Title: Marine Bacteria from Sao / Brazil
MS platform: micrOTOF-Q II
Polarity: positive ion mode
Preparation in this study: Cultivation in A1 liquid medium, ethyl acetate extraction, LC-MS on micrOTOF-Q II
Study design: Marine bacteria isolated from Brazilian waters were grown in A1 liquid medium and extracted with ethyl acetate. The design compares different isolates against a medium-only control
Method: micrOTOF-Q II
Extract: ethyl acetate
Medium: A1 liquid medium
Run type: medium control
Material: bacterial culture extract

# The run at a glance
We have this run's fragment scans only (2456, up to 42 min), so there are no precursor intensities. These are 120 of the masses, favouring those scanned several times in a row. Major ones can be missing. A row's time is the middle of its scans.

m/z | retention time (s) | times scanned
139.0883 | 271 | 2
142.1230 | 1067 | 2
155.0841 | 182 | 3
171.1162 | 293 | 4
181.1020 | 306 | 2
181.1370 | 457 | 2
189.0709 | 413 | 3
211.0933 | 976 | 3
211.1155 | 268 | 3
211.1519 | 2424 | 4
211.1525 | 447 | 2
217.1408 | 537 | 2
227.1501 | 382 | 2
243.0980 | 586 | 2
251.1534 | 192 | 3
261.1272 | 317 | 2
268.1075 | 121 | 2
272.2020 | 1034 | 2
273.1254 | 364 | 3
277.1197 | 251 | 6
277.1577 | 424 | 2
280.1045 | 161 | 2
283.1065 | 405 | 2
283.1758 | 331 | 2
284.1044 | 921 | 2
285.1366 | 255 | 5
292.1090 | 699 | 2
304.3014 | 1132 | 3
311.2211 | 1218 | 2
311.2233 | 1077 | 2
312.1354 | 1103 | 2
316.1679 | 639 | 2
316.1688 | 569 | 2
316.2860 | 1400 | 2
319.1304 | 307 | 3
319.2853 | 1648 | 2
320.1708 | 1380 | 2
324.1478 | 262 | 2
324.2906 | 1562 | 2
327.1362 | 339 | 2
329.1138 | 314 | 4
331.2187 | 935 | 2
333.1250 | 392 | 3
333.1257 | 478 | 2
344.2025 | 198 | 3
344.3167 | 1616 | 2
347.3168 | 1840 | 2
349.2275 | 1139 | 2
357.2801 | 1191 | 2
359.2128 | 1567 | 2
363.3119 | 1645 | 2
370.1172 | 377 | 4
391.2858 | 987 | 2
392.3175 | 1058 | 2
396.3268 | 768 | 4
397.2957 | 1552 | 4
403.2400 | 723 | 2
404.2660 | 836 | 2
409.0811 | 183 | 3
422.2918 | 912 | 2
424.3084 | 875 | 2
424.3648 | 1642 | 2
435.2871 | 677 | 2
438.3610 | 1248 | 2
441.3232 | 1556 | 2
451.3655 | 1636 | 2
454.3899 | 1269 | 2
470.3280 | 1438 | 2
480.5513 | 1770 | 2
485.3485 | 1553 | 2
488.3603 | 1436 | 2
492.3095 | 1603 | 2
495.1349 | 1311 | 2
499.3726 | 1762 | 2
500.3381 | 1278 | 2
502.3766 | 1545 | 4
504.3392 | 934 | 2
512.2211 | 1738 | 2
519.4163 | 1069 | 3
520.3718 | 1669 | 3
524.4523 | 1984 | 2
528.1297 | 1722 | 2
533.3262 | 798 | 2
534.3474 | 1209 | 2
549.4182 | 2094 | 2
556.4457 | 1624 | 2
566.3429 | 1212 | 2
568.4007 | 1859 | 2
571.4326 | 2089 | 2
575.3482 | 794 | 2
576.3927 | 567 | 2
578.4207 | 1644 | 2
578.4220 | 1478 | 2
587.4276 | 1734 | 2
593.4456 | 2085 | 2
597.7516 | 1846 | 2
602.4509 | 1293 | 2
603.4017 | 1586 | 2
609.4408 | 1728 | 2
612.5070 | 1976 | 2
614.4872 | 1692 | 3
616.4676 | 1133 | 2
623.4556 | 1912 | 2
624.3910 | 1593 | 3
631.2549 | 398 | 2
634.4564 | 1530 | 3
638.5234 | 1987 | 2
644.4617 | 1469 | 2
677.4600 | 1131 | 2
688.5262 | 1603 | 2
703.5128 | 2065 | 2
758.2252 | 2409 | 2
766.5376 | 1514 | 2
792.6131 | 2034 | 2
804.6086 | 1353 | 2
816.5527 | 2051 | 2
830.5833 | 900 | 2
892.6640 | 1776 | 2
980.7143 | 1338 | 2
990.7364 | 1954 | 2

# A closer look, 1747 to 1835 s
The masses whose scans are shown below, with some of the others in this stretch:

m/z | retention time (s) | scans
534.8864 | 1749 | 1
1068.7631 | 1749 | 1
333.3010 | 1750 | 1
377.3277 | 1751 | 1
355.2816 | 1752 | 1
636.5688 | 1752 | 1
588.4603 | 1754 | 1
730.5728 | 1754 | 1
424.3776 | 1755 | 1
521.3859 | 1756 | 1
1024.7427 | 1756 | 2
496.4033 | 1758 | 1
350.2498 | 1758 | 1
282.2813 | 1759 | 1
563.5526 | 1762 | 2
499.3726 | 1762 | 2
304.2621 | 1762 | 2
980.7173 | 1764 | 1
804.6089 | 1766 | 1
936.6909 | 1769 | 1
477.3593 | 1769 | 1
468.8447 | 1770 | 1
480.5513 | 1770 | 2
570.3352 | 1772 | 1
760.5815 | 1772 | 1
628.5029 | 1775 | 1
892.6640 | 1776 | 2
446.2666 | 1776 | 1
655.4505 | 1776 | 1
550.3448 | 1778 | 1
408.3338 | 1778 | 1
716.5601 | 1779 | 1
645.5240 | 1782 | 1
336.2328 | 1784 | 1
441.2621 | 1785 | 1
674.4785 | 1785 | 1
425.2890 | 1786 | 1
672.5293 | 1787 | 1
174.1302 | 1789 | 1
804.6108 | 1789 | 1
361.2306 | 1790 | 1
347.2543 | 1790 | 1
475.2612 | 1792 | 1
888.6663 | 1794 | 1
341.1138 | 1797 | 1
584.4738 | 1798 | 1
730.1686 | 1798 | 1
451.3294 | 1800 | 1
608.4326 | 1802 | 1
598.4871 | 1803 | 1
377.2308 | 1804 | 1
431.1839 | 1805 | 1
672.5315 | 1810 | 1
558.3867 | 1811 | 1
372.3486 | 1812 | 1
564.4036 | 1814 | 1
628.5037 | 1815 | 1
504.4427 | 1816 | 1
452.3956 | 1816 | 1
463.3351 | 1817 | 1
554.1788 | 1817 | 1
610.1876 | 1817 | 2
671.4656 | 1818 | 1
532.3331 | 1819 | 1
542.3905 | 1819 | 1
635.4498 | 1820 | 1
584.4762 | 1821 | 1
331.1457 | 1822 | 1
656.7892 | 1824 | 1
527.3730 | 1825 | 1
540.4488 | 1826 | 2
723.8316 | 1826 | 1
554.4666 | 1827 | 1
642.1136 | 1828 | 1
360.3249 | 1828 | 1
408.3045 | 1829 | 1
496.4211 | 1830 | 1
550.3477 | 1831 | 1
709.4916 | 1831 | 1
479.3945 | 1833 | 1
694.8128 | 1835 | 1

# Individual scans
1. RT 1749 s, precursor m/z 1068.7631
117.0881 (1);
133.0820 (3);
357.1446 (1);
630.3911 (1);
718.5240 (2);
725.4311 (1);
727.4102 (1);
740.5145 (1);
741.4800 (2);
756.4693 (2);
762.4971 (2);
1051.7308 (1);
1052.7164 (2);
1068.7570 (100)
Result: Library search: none. No confident formula. Losses from the precursor: NH3 to 1051.7308.

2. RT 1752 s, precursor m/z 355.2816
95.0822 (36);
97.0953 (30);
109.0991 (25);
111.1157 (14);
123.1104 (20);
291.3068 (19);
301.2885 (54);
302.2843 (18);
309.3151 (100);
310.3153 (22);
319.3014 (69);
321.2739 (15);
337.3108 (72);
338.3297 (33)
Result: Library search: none. No confident formula. Losses from the precursor: HCl to 319.3014. Low-mass fragments fit 111.1157 C8H15+.

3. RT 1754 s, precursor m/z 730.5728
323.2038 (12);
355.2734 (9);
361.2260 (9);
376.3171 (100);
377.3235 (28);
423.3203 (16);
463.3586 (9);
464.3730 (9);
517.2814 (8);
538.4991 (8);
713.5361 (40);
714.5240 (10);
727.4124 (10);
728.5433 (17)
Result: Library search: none. No confident formula. Losses from the precursor: NH3 to 713.5361.

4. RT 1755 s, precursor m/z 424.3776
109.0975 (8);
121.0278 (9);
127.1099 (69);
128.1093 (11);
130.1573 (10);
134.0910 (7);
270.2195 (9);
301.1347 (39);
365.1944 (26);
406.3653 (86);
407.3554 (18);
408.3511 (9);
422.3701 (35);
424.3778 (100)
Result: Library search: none. No confident formula. Losses from the precursor: H2O to 406.3653. Low-mass fragments fit 130.1573 C8H20N+.

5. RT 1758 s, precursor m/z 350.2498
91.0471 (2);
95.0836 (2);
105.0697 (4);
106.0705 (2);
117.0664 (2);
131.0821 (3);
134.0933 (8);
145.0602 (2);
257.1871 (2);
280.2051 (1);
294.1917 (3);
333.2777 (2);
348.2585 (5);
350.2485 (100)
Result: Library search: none. No confident formula. Low-mass fragments fit 105.0697 C8H9+.

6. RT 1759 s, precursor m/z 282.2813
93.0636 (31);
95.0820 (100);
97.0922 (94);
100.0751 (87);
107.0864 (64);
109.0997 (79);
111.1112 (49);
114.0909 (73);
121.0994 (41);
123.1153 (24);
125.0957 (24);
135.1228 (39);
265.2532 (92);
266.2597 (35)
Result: Ion formula C18H36NO+; adduct and structure open. Possibly formed in the source. (p = 0.92).
Peaks:
  265.2532 = C18H33O+ (NH3 lost)
  125.0957 = C8H13O+
  123.1153 = C9H15+
  121.0994 = C9H13+
  114.0909 = C6H12NO+
  109.0997 = C8H13+
  107.0864 = C8H11+
  100.0751 = C5H10NO+

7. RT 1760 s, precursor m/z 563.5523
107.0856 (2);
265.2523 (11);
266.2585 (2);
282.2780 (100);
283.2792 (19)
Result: Ion formula C36H71N2O2+; adduct and structure open. (p = 1.00).
Peaks:
  282.2780 = C18H36NO+
  265.2523 = C18H33O+

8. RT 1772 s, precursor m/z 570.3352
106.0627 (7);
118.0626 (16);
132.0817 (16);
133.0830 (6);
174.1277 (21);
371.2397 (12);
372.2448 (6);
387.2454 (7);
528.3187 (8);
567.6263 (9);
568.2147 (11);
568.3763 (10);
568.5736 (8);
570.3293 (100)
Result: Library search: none. No confident formula. Losses from the precursor: C2H2O to 528.3187.

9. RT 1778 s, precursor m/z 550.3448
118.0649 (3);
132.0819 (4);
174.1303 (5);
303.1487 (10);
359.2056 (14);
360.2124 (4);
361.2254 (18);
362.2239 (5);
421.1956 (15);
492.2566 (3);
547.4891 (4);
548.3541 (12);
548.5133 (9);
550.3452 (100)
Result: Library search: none. No confident formula. Low-mass fragments fit 118.0649 C8H8N+.

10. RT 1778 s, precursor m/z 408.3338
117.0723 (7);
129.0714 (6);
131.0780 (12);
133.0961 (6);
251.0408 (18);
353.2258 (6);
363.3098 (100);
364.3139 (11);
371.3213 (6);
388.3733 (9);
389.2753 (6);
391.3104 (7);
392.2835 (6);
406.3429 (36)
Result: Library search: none. No confident formula. Losses from the precursor: CH3NO to 363.3098.

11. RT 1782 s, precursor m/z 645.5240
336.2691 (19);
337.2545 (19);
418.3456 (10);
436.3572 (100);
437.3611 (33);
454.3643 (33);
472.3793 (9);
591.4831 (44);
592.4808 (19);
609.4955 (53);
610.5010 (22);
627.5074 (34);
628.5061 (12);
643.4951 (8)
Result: Tentative composition C39H69N2O5+. (p = 0.55).
Peaks:
  627.5074 = C39H67N2O4+ (H2O lost)
  609.4955 = C39H65N2O3+ (2 H2O lost)
  591.4831 = C39H63N2O2+ (3 H2O lost)
  472.3793 = C30H50NO3+
  454.3643 = C30H48NO2+
  336.2691 = C24H34N+

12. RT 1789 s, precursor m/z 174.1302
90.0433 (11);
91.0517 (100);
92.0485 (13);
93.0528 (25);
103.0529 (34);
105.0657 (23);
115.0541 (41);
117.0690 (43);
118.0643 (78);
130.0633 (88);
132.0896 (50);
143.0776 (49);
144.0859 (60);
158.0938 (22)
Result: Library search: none. No confident formula. Losses from the precursor: C3H9N to 115.0541.

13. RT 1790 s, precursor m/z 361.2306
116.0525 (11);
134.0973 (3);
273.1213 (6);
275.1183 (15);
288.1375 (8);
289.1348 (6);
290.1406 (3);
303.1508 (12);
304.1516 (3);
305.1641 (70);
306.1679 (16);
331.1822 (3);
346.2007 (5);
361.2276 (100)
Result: Ion C24H29N2O+, likely [M+H]+ of C24H28N2O; structure open. (p = 0.79).
Peaks:
  305.1641 = C20H21N2O+ (C4H8 lost)
  289.1348 = C19H17N2O+ (C5H12 lost)
  288.1375 = C20H18NO+ (C4H11N lost)
  275.1183 = C18H15N2O+ (C6H14 lost)

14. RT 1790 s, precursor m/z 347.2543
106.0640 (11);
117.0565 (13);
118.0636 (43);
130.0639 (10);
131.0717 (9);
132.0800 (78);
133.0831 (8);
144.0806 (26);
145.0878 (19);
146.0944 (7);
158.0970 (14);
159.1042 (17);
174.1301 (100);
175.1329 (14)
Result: The ion at 174.1301 would be the monomer if this is a proton-bound dimer. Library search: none. Ranked ion formulas (unconfirmed): C21H35N2S+ 0.11. Low-mass fragments fit 144.0806 C10H10N+.

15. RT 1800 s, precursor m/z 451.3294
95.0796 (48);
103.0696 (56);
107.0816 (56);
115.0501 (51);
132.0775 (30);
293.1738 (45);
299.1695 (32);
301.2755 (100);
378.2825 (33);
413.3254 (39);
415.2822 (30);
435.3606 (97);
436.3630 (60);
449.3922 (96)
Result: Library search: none. No confident formula.

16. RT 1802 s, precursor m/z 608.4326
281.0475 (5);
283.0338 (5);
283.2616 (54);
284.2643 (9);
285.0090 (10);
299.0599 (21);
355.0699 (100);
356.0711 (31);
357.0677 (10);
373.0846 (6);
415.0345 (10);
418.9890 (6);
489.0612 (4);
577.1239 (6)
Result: Likely siloxane background ion. (p = 0.95)

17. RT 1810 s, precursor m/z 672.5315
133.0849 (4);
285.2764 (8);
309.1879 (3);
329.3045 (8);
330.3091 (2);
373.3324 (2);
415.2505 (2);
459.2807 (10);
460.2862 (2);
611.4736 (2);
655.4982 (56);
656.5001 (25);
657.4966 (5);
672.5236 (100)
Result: [M+NH4]+ of C34H70O11; a weak lead is CCCCCCCCCCCCCCOCCOCCOCCOCCOCCOCCOCCOCCOCCOCCO or something close to it. (p = 0.54). Class: Organooxygen compounds.
Peaks:
  672.5236 = precursor
  655.4982 = C34H71O11+ (NH3 lost)
  459.2807 = C20H43O11+
  329.3045 = C20H41O3+
  309.1879 = C14H29O7+
  285.2764 = C18H37O2+
  133.0849 = C6H13O3+

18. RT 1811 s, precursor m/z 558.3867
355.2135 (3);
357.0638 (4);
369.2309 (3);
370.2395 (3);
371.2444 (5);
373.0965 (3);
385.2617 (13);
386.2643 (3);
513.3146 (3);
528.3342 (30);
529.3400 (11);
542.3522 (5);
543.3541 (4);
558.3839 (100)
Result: Tentative composition C39H48N3+. (p = 0.65).
Peaks:
  558.3839 = precursor
  542.3522 = C38H44N3+ (CH4 lost)
  528.3342 = C37H42N3+ (C2H6 lost)
  385.2617 = C27H33N2+
  371.2444 = C26H31N2+
  369.2309 = C26H29N2+
  355.2135 = C25H27N2+

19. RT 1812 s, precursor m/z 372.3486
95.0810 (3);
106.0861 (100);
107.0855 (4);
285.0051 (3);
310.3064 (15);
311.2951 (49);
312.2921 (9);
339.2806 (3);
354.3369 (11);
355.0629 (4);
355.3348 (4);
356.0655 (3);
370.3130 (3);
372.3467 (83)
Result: Likely N,N-bis(2-hydroxyethyl)octadecanamide, CCCCCCCCCCCCCCCCCC(=O)N(CCO)CCO or a close isomer (C22H45NO3, [M+H]+). (p = 0.70). Class: Fatty Acyls.
Peaks:
  372.3467 = precursor
  354.3369 = C22H44NO2+ (H2O lost)
  311.2951 = C20H39O2+ (C2H7NO lost)
  310.3064 = C20H40NO+ (C2H6O2 lost)
  107.0855 = C8H11+
  106.0861 = C4H12NO2+

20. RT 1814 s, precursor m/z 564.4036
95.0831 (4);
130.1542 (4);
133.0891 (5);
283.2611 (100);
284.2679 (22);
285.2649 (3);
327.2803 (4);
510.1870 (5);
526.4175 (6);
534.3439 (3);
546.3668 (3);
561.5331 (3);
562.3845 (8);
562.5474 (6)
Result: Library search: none. Ranked ion formulas (unconfirmed): C29H59NO7P+ 0.18.

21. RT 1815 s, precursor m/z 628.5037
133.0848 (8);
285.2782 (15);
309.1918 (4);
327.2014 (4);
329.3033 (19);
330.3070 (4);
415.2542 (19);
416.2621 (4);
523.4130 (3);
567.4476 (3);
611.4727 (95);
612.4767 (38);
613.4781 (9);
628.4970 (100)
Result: [M+NH4]+ of C32H66O10; a weak lead is CCCCCCCCCCCCCCOCCOCCOCCOCCOCCOCCOCCOCCOCCO or something close to it. (p = 0.53). Class: Organooxygen compounds.
Peaks:
  628.4970 = precursor
  611.4727 = C32H67O10+ (NH3 lost)
  415.2542 = C18H39O10+
  329.3033 = C20H41O3+
  327.2014 = C14H31O8+
  285.2782 = C18H37O2+
  133.0848 = C6H13O3+

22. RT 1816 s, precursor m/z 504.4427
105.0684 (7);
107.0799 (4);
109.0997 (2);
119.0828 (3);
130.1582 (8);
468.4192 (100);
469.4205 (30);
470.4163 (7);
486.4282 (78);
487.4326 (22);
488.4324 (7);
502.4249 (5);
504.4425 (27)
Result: Ion C32H58NO3+, likely [M+H]+ of C32H57NO3; structure open. (p = 0.92). Class: Steroids and steroid derivatives.
Possible structures for C32H57NO3 [M+H]+ (probability):
  EiM08-21975, CC(C)CCCC(C)NC(=O)CCC(C)C1CCC2C3C(O)CC4CC(O)CCC4(C)C3CCC12C, p=0.08
  CCCCCCCCNC(=O)CCC(C)C1CCC2C3C(O)CC4CC(O)CCC4(C)C3CCC12C (in silico), p=0.04
  CCCCCCCCNC(=O)CCC(C)C1CCC2C3CCC4CC(O)CCC4(C)C3CC(O)C12C (in silico), p=0.03
  something else, p=0.85
Peaks:
  504.4425 = precursor
  486.4282 = C32H56NO2+ (H2O lost)
  468.4192 = C32H54NO+ (2 H2O lost)
  130.1582 = C8H20N+
  105.0684 = C8H9+

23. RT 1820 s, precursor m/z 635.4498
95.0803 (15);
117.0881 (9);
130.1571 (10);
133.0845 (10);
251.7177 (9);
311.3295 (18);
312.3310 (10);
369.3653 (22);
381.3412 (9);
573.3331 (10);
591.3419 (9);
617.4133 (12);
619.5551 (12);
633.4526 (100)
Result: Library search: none. No confident formula. Low-mass fragments fit 130.1571 C8H20N+.

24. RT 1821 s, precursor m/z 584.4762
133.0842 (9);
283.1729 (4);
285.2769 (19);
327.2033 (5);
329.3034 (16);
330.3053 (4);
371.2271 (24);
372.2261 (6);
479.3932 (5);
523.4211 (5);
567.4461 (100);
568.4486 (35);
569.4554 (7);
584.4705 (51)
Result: [M+NH4]+ of C30H62O9; a weak lead is CCCCCCCCCCCCCCOCCOCCOCCOCCOCCOCCOCCOCCO or something close to it. (p = 0.56). Class: Organooxygen compounds.
Peaks:
  584.4705 = precursor
  567.4461 = C30H63O9+ (NH3 lost)
  523.4211 = C28H59O8+ (C2H7NO lost)
  479.3932 = C26H55O7+
  371.2271 = C16H35O9+
  285.2769 = C18H37O2+
  133.0842 = C6H13O3+

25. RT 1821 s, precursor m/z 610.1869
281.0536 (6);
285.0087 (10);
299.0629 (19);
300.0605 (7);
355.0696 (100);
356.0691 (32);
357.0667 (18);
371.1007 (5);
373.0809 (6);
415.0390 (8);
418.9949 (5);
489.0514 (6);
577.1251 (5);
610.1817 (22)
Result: Likely siloxane background ion. (p = 0.95)

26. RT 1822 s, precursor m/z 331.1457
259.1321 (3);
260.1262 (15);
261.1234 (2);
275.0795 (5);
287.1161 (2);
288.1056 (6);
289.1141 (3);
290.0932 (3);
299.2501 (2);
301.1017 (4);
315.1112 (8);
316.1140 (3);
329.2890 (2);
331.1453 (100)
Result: Tentative composition C21H19N2O2+.

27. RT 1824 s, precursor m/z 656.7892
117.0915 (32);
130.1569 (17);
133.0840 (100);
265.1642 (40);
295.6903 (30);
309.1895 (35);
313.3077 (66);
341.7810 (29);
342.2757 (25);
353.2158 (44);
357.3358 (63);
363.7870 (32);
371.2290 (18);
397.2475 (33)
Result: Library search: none. No confident formula. Low-mass fragments fit 130.1569 C8H20N+, 117.0915 C6H13O2+.

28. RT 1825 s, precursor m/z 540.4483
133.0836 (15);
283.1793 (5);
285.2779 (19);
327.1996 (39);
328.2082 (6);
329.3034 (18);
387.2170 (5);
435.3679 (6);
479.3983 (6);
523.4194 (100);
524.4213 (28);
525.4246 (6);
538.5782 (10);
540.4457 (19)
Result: [M+NH4]+ of C28H58O8; a weak lead is CCCCCCCCCCCCCCOCCOCCOCCOCCOCCOCCOCCO or something close to it. (p = 0.65). Class: Organooxygen compounds.
Peaks:
  540.4457 = precursor
  523.4194 = C28H59O8+ (NH3 lost)
  435.3679 = C24H51O6+
  327.1996 = C14H31O8+
  285.2779 = C18H37O2+

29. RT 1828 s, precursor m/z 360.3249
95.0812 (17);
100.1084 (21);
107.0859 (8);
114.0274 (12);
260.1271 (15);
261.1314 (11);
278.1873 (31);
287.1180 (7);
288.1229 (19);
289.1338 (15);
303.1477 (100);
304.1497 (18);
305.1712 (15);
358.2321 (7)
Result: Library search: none. No confident formula. Low-mass fragments fit 107.0859 C8H11+.

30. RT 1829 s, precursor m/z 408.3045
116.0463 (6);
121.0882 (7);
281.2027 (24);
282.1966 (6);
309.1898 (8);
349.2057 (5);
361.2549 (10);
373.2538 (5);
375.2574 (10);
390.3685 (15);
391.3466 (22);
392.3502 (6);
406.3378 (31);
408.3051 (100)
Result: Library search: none. No confident formula.

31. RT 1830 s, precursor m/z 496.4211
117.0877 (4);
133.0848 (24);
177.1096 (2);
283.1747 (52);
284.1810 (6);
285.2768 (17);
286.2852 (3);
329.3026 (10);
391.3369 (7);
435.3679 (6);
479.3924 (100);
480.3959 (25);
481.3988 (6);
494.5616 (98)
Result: Ion C26H58NO7+, likely [M+NH4]+ of C26H54O7; structure open. (p = 0.75). Class: Organooxygen compounds.
Possible structures for C26H54O7 [M+NH4]+ (probability):
  3,6,9,12,15,18-Hexaoxadotriacontan-1-ol, CCCCCCCCCCCCCCOCCOCCOCCOCCOCCOCCO, p=0.48
  something else, p=0.52
Peaks:
  479.3924 = C26H55O7+ (NH3 lost)
  435.3679 = C24H51O6+ (C2H7NO lost)
  391.3369 = C22H47O5+
  283.1747 = C12H27O7+

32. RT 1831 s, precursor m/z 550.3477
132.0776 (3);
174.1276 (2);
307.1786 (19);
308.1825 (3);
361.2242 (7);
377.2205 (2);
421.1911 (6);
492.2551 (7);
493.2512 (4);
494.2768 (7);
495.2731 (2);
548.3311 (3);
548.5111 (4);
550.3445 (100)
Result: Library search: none. No confident formula. Losses from the precursor: C4H8 to 494.2768. Low-mass fragments fit 174.1276 C12H16N+.

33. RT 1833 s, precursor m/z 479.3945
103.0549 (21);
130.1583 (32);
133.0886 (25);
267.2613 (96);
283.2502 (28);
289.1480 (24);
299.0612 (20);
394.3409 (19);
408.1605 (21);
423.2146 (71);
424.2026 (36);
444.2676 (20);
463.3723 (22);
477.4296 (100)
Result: Appears at about the same time as scan 31, and the two masses fit one molecule, C26H54O7, as [M+NH4]+ there and [M+H]+ here. The ion is then C26H55O7+.

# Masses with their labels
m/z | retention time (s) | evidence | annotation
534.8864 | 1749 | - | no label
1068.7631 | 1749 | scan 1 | no label
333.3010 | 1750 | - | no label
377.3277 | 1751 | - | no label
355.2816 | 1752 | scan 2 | no label
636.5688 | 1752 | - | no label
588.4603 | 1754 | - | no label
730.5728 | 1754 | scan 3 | no label
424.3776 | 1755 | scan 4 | no label
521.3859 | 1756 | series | likely an ethoxylated polymer, in a series with steps of C2H4O
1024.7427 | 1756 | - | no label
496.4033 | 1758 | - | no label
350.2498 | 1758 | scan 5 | no label
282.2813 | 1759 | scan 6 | probably C18H36NO+
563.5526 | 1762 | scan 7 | C36H71N2O2+
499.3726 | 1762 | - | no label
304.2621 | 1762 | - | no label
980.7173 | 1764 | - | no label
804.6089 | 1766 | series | likely an ethoxylated polymer, in a series with steps of C2H4O
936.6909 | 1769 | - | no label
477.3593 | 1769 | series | likely an ethoxylated polymer, in a series with steps of C2H4O
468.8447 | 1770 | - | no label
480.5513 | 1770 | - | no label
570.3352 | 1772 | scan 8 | no label
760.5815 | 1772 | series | likely an ethoxylated polymer, in a series with steps of C2H4O
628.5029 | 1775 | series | likely an ethoxylated polymer, in a series with steps of C2H4O
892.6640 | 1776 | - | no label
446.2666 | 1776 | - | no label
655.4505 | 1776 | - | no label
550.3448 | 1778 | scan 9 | no label
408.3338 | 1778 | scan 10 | no label
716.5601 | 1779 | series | likely an ethoxylated polymer, in a series with steps of C2H4O
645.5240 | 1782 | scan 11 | tentatively C39H69N2O5+
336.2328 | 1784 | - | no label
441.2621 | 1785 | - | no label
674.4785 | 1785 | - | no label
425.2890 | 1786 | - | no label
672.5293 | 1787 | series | likely an ethoxylated polymer, in a series with steps of C2H4O
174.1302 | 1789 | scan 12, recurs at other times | no label (perhaps background, or a peak's tail)
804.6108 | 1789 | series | likely an ethoxylated polymer, in a series with steps of C2H4O
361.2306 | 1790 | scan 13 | probably C24H28N2O [M+H]+
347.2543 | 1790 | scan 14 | no label
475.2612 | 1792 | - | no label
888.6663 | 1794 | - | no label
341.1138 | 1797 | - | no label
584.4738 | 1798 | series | likely an ethoxylated polymer, in a series with steps of C2H4O
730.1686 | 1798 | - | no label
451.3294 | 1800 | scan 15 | no label
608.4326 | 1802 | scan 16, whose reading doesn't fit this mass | no label
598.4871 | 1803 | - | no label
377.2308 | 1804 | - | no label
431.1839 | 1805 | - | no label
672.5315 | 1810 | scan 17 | tentatively CCCCCCCCCCCCCCOCCOCCOCCOCCOCCOCCOCCOCCOCCOCCO or an isomer, C34H70O11 [M+NH4]+, usually a lab contaminant
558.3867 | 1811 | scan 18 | tentatively C39H48N3+
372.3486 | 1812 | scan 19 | likely N,N-bis(2-hydroxyethyl)octadecanamide or an isomer, C22H45NO3 [M+H]+, usually a lab contaminant
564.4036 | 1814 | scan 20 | no label
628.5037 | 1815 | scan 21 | tentatively CCCCCCCCCCCCCCOCCOCCOCCOCCOCCOCCOCCOCCOCCO or an isomer, C32H66O10 [M+NH4]+, usually a lab contaminant
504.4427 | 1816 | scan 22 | probably C32H57NO3 [M+H]+
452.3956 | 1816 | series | likely an ethoxylated polymer, in a series with steps of C2H4O
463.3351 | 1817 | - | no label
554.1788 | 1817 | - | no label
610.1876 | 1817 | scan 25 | probably a siloxane background ion
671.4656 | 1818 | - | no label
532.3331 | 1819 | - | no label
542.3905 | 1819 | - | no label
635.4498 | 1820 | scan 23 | no label
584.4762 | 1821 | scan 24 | tentatively CCCCCCCCCCCCCCOCCOCCOCCOCCOCCOCCOCCOCCO or an isomer, C30H62O9 [M+NH4]+, usually a lab contaminant
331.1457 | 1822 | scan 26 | tentatively C21H19N2O2+
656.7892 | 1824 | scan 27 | no label
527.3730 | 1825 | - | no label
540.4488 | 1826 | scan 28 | tentatively CCCCCCCCCCCCCCOCCOCCOCCOCCOCCOCCOCCO or an isomer, C28H58O8 [M+NH4]+, usually a lab contaminant
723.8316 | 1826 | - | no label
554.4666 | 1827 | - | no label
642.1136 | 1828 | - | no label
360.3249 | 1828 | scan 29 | no label
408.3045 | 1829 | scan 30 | no label
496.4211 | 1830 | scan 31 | probably C26H54O7 [M+NH4]+, in a PEG-type series, so probably a contaminant
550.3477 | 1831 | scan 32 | no label
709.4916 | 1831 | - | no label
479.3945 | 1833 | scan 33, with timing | probably [M+H]+ of the molecule that gives 496.4211 (C26H54O7), in a PEG-type series, so probably a contaminant
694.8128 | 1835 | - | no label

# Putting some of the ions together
- At 1830 s, 2 masses probably come from one molecule, C26H54O7, in a PEG-type series, so probably a contaminant: 496.4211 [M+NH4]+ and 479.3945 [M+H]+.